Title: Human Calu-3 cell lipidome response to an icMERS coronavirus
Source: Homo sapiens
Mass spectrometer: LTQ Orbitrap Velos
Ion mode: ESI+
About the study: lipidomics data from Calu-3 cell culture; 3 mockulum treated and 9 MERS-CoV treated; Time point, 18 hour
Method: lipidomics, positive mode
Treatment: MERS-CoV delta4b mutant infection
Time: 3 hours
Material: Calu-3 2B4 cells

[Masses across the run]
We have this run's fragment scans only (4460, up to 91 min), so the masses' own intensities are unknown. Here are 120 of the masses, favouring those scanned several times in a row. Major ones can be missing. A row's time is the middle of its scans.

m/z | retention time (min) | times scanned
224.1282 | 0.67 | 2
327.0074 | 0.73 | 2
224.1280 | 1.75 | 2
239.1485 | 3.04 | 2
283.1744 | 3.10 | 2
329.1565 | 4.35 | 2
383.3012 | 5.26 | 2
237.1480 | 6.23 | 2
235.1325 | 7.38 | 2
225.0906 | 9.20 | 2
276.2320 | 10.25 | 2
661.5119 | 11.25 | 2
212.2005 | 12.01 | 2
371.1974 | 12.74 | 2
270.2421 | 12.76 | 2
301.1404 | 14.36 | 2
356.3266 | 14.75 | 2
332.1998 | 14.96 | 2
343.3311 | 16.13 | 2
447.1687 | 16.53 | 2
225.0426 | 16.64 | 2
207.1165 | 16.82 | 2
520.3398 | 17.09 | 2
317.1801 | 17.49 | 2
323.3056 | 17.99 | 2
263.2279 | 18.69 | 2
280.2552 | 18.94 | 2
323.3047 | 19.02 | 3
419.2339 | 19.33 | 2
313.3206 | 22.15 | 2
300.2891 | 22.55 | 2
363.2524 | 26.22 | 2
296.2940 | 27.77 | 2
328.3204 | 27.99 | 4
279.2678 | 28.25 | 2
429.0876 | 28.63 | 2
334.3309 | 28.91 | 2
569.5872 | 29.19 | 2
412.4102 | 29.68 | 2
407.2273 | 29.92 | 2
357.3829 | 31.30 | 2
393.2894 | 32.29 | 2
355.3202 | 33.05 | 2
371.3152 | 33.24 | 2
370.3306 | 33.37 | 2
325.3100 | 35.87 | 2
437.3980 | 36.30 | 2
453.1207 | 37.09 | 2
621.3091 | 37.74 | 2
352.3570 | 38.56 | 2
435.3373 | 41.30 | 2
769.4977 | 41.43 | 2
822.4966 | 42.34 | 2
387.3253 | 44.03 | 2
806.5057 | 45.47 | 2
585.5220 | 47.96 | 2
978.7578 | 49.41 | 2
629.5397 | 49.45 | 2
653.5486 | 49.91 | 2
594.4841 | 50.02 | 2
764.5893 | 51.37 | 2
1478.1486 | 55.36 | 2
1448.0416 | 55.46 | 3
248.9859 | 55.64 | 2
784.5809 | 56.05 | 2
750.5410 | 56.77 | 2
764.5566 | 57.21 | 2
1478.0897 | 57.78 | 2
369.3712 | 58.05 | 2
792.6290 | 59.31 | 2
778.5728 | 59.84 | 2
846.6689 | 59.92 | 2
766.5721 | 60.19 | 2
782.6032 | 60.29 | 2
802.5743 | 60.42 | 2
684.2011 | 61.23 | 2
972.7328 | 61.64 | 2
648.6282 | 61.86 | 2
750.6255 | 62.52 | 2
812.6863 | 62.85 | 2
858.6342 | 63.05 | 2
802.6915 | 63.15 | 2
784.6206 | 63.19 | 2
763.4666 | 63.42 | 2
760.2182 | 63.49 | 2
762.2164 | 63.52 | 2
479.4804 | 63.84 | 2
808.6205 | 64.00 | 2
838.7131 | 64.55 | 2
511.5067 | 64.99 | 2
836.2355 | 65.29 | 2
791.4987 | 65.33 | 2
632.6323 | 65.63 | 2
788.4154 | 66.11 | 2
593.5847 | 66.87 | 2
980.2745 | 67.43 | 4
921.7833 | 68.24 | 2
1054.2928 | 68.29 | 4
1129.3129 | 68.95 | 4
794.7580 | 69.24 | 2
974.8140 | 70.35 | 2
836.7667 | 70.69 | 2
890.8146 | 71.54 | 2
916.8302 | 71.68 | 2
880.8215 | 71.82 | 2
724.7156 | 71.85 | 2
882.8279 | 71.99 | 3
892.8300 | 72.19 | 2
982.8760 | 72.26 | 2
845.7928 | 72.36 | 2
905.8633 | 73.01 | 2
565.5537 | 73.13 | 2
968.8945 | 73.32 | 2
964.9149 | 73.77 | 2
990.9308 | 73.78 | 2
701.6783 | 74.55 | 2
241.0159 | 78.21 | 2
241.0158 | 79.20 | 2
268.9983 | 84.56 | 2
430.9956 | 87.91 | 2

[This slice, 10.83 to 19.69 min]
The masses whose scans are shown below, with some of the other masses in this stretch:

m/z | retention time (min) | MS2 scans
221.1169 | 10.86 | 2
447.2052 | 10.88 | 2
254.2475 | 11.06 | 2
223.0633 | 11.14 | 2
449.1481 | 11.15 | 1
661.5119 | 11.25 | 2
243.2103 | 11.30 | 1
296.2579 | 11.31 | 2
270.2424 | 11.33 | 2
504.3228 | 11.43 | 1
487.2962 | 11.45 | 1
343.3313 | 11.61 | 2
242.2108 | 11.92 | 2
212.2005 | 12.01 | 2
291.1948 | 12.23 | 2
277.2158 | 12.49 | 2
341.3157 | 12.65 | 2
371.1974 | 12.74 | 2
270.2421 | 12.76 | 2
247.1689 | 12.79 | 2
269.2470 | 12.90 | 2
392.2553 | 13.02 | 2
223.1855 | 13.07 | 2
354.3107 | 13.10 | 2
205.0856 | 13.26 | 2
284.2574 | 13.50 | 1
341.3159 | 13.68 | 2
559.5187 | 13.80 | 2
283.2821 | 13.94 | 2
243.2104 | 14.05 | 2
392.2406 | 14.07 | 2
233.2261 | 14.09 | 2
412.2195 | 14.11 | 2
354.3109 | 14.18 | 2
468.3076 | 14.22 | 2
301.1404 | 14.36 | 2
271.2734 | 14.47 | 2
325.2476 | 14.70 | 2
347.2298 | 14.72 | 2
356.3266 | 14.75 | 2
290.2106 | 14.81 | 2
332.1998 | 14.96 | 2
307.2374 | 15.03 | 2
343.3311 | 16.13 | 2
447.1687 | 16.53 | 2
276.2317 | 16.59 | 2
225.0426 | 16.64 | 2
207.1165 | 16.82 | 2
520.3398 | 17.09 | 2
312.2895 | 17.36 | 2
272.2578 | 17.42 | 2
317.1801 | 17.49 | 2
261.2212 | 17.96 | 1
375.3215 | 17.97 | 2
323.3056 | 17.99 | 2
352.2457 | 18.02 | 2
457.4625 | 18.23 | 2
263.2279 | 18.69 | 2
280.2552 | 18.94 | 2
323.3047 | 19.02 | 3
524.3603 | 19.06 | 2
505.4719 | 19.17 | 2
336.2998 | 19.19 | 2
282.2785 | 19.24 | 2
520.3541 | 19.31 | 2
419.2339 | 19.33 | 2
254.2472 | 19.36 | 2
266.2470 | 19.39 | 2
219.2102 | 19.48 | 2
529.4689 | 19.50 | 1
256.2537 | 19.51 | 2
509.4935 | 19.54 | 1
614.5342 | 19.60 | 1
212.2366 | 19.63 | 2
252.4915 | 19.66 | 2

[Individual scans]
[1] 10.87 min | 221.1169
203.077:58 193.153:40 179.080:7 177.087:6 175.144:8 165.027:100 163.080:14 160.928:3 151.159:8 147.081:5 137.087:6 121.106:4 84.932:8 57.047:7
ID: Ion formula C13H17O3+; adduct and structure open. This scan alone may not settle the call. Some main peaks are unassigned, so the spectrum may be mixed.

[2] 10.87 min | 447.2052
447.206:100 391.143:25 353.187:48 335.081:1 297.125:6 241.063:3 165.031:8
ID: Neutral losses: C4H8 to 391.143. Ranked ion formulas (unconfirmed): C21H37O6P2+, score 0.31.

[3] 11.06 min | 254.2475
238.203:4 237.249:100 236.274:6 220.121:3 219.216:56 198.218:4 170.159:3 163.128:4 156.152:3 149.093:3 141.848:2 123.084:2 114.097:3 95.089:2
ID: Ion formula C16H32NO+; adduct and structure open. This scan alone may not settle the call. Some main peaks are unassigned, so the spectrum may be mixed.

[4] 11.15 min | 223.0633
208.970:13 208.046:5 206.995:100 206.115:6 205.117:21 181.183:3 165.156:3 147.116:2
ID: Reads as siloxane background ion. This scan alone may not settle the call.

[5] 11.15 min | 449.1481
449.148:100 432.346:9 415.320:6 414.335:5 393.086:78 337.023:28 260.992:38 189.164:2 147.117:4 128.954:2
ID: Neutral losses: C4H8 to 393.086. Small ions: 147.117 C11H15+. Ranked ion formulas (unconfirmed): C20H25N4O6S+, score 0.30.

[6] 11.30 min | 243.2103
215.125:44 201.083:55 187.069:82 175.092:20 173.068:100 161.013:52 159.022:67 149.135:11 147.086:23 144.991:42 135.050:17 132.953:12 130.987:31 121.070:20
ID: Best ion formula, uncertain: C18H27+. Possibly formed in the source. Some main peaks are unassigned, so the spectrum may be mixed.

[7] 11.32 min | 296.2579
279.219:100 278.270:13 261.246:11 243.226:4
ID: Ion formula C18H34NO2+; adduct and structure open. This scan alone may not settle the call.

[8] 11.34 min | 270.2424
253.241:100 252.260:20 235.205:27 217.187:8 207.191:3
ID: Ion formula C16H32NO2+; adduct and structure open. This scan alone may not settle the call.
Fragment ions: 235.205 = C16H27O+

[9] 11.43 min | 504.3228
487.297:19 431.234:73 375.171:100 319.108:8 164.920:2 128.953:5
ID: Best ion formula, uncertain: C29H47NO4P+.
Ranked candidates for C29H43O4P [M+NH4]+: CC(C)(C)c1cc2c(c(C(C)(C)C)c1)OP(=O)(O)Oc1c(cc(C(C)(C)C)cc1C(C)(C)C)C2 0.47; something else 0.53
Fragment ions: 487.297 = C29H44O4P+; 431.234 = C25H36O4P+; 375.171 = C21H28O4P+; 319.108 = C17H20O4P+

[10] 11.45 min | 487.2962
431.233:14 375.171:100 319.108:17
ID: [M+H]+ of C29H43O4P; best candidate, uncertain: CC(C)(C)c1cc2c(c(C(C)(C)C)c1)OP(=O)(O)Oc1c(cc(C(C)(C)C)cc1C(C)(C)C)C2.
Ranked candidates for C29H43O4P [M+H]+: CC(C)(C)c1cc2c(c(C(C)(C)C)c1)OP(=O)(O)Oc1c(cc(C(C)(C)C)cc1C(C)(C)C)C2 0.53; CC(C)(C)c1ccc2c(C(C)(C)C)c1Cc1c(C(C)(C)C)ccc(c1C(C)(C)C)OP(=O)(O)O2 0.04; COP1(=O)Oc2c(cc(C(C)(C)C)cc2C(C)(C)C)-c2cc(C(C)(C)C)cc(C(C)(C)C)c2O1 0.04; CC(C)(C)c1cc2c(c(C(C)(C)C)c1)Cc1c(cc(C(C)(C)C)cc1C(C)(C)C)OP(=O)(O)O2 0.04; something else 0.35
Fragment ions: 431.233 = C25H36O4P+; 375.171 = C21H28O4P+; 319.108 = C17H20O4P+

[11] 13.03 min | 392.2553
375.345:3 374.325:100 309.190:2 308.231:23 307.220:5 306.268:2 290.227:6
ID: Ion formula C21H34N3O4+; adduct and structure open. This scan alone may not settle the call. Some main peaks are unassigned, so the spectrum may be mixed.

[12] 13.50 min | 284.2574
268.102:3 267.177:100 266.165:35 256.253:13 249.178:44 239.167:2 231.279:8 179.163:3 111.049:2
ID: Best ion formula, uncertain: C17H34NO2+. Some main peaks are unassigned, so the spectrum may be mixed.

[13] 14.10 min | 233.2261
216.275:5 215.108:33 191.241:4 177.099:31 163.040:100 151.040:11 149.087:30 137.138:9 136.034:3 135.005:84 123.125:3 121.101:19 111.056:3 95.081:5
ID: Ion formula C17H29+; adduct and structure open. This scan alone may not settle the call. Some main peaks are unassigned, so the spectrum may be mixed.

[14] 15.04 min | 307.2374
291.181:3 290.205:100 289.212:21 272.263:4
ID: Ion C18H31N2O2+, likely [M+H]+ of C18H30N2O2; structure open. Some main peaks are unassigned, so the spectrum may be mixed.

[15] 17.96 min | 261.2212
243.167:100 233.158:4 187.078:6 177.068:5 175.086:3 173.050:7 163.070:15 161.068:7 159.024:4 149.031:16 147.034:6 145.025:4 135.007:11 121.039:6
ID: Best ion formula, uncertain: C18H29O+. This scan alone may not settle the call. Some main peaks are unassigned, so the spectrum may be mixed.

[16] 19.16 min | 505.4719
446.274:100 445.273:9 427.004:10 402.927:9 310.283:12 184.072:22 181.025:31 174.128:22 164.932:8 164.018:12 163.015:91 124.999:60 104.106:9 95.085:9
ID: Small ions: 174.128 C12H16N+, 104.106 C5H14NO+, 95.085 C7H11+.

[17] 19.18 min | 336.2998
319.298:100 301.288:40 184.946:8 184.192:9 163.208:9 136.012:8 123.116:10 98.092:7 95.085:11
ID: Ion C20H38N3O+, likely [M+H]+ of C20H37N3O; structure open. This scan alone may not settle the call.
Fragment ions: 319.298 = C20H37N3+•; 95.085 = C7H11+

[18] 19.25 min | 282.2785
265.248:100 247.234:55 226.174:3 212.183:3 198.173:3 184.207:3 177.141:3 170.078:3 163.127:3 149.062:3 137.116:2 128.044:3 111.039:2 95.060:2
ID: Best ion formula, uncertain: C18H36NO+.

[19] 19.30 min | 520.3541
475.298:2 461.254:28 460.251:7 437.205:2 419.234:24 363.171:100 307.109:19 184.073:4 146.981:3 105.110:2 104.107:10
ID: [M+NH4]+ of C30H47O4P; best candidate, uncertain: bis(2,4-ditert-butylphenyl) ethyl phosphate, CCOP(=O)(Oc1ccc(C(C)(C)C)cc1C(C)(C)C)Oc1ccc(C(C)(C)C)cc1C(C)(C)C.
Ranked candidates for C30H47O4P [M+NH4]+: bis(2,4-ditert-butylphenyl) ethyl phosphate, CCOP(=O)(Oc1ccc(C(C)(C)C)cc1C(C)(C)C)Oc1ccc(C(C)(C)C)cc1C(C)(C)C 0.61; something else 0.39
Fragment ions: 419.234 = C24H36O4P+; 363.171 = C20H28O4P+; 307.109 = C16H20O4P+; 184.073 = C5H15NO4P+

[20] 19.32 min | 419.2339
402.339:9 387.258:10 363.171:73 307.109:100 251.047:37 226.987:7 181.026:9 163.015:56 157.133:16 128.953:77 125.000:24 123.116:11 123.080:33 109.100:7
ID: Ion C24H36O4P+, likely [M+H]+ of C24H35O4P; structure open.
Ranked candidates for C24H35O4P [M+H]+: CC(C)(C)c1ccc(OP(=O)(O)Oc2ccccc2C(C)(C)C)c(C(C)(C)C)c1 0.08; CCCCOP(=O)(Oc1ccc(C(C)(C)C)cc1)Oc1ccc(C(C)(C)C)cc1 (in silico) 0.03; CC(C)(C)c1cc(C(C)(C)C)c(OP(=O)(O)Oc2ccccc2)c(C(C)(C)C)c1 (in silico) 0.03; something else 0.86
Fragment ions: 363.171 = C20H28O4P+; 307.109 = C16H20O4P+; 251.047 = C12H12O4P+; 163.015 = C5H8O4P+; 125.000 = C2H6O4P+; 123.116 = C9H15+; 123.080 = C8H11O+; 109.100 = C8H13+

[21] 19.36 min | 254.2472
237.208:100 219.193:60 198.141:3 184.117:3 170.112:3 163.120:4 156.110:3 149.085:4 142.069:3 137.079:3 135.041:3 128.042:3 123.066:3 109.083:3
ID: Ion formula C16H32NO+; adduct and structure open. This scan alone may not settle the call.

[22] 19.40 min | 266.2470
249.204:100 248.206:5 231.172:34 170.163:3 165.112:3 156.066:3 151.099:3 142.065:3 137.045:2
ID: Best ion formula, uncertain: C17H32NO+. Some main peaks are unassigned, so the spectrum may be mixed.

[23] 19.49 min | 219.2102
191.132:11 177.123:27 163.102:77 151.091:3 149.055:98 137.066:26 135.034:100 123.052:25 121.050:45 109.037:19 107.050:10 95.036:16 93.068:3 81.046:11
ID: Ion formula C16H27+; adduct and structure open. This scan alone may not settle the call. Some main peaks are unassigned, so the spectrum may be mixed.

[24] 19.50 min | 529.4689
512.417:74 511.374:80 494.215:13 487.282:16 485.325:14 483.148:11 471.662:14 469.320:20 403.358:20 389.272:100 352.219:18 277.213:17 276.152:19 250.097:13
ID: Best ion formula, uncertain: C32H62N2NaO2+. Another ion of the same compound would help confirm this.

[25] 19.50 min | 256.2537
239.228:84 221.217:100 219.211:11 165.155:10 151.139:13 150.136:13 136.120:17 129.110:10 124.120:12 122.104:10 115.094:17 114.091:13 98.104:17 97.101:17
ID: Neutral losses: NH3 to 239.228, H2O + NH3 to 221.217.

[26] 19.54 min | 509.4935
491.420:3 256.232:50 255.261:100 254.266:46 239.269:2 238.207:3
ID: Best ion formula, uncertain: C32H63N2O2+. What was isolated is the M+2 isotope of that ion.

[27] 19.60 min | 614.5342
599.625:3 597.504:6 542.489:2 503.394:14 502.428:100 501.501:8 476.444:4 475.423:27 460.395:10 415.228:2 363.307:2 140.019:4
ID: Best ion formula, uncertain: C36H72NO6+. This scan alone may not settle the call.

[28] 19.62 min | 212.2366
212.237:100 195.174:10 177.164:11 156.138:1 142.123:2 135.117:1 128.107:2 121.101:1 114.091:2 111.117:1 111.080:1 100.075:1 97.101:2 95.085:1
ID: Small ions: 111.117 C8H15+, 97.101 C7H13+.

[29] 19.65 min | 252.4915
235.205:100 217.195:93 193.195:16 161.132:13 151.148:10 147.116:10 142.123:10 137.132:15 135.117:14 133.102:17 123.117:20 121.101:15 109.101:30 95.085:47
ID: No annotation.

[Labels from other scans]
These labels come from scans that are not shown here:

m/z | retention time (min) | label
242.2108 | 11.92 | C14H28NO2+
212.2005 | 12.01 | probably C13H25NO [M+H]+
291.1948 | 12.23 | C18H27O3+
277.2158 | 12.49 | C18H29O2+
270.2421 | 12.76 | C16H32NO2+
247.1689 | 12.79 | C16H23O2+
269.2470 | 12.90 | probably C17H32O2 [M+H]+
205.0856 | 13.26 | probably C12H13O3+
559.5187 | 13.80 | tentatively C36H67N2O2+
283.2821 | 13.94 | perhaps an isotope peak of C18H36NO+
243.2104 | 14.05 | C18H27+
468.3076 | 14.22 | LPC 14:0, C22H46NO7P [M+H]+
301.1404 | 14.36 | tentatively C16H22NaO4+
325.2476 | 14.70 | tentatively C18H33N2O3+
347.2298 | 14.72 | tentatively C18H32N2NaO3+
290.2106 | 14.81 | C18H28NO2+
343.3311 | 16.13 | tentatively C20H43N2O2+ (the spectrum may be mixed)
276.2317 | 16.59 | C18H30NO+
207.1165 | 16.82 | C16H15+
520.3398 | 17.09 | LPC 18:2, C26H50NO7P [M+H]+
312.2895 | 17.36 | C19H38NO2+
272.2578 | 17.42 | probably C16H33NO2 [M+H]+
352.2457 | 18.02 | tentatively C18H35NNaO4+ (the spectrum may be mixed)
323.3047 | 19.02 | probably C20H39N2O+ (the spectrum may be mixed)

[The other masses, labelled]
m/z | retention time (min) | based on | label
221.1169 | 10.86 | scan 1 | probably C13H17O3+ (the spectrum may be mixed)
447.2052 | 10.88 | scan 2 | unknown
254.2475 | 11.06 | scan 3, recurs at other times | probably C16H32NO+ (the spectrum may be mixed) (perhaps background, or a peak's tail)
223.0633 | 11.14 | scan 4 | probably a siloxane background ion
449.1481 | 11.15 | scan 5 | unknown
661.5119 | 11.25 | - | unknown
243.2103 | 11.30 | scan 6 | tentatively C18H27+ (the spectrum may be mixed)
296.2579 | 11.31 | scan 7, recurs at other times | probably C18H34NO2+ (perhaps background, or a peak's tail)
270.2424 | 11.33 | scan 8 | probably C16H32NO2+
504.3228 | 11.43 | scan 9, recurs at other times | tentatively C29H47NO4P+ (perhaps background, or a peak's tail)
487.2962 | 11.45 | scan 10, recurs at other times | tentatively CC(C)(C)c1cc2c(c(C(C)(C)C)c1)OP(=O)(O)Oc1c(cc(C(C)(C)C)cc1C(C)(C)C)C2, C29H43O4P [M+H]+, usually a lab contaminant (perhaps background, or a peak's tail)
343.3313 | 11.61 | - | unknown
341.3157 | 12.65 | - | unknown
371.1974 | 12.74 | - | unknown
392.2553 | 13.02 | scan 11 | probably C21H34N3O4+ (the spectrum may be mixed)
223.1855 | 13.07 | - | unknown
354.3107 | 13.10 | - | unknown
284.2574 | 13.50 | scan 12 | tentatively C17H34NO2+ (the spectrum may be mixed)
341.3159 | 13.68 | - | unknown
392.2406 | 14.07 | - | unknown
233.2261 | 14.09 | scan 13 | probably C17H29+ (the spectrum may be mixed)
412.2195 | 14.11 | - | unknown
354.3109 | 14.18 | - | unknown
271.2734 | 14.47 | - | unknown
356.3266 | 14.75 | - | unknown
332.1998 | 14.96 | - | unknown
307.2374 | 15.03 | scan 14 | probably C18H30N2O2 [M+H]+ (the spectrum may be mixed)
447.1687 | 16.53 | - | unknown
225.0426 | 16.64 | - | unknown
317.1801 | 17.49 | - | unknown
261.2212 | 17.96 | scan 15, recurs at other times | tentatively C18H29O+ (the spectrum may be mixed) (perhaps background, or a peak's tail)
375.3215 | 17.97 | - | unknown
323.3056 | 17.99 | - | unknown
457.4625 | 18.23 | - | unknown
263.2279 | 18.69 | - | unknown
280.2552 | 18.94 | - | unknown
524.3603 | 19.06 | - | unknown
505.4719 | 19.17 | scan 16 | unknown
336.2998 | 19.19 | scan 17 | probably C20H37N3O [M+H]+
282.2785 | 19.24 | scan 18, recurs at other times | tentatively C18H36NO+ (perhaps background, or a peak's tail)
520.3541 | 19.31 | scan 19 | tentatively bis(2,4-ditert-butylphenyl) ethyl phosphate, C30H47O4P [M+NH4]+, usually a lab contaminant
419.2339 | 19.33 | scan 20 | probably C24H35O4P [M+H]+
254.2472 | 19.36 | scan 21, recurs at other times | probably C16H32NO+ (perhaps background, or a peak's tail)
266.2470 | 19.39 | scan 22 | tentatively C17H32NO+ (the spectrum may be mixed)
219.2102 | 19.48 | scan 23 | probably C16H27+ (the spectrum may be mixed)
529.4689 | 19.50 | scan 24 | tentatively C32H62N2NaO2+
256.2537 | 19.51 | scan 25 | unknown
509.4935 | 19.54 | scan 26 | perhaps an isotope peak of C32H63N2O2+
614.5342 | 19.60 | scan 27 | tentatively C36H72NO6+
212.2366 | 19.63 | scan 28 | unknown
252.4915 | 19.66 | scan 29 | unknown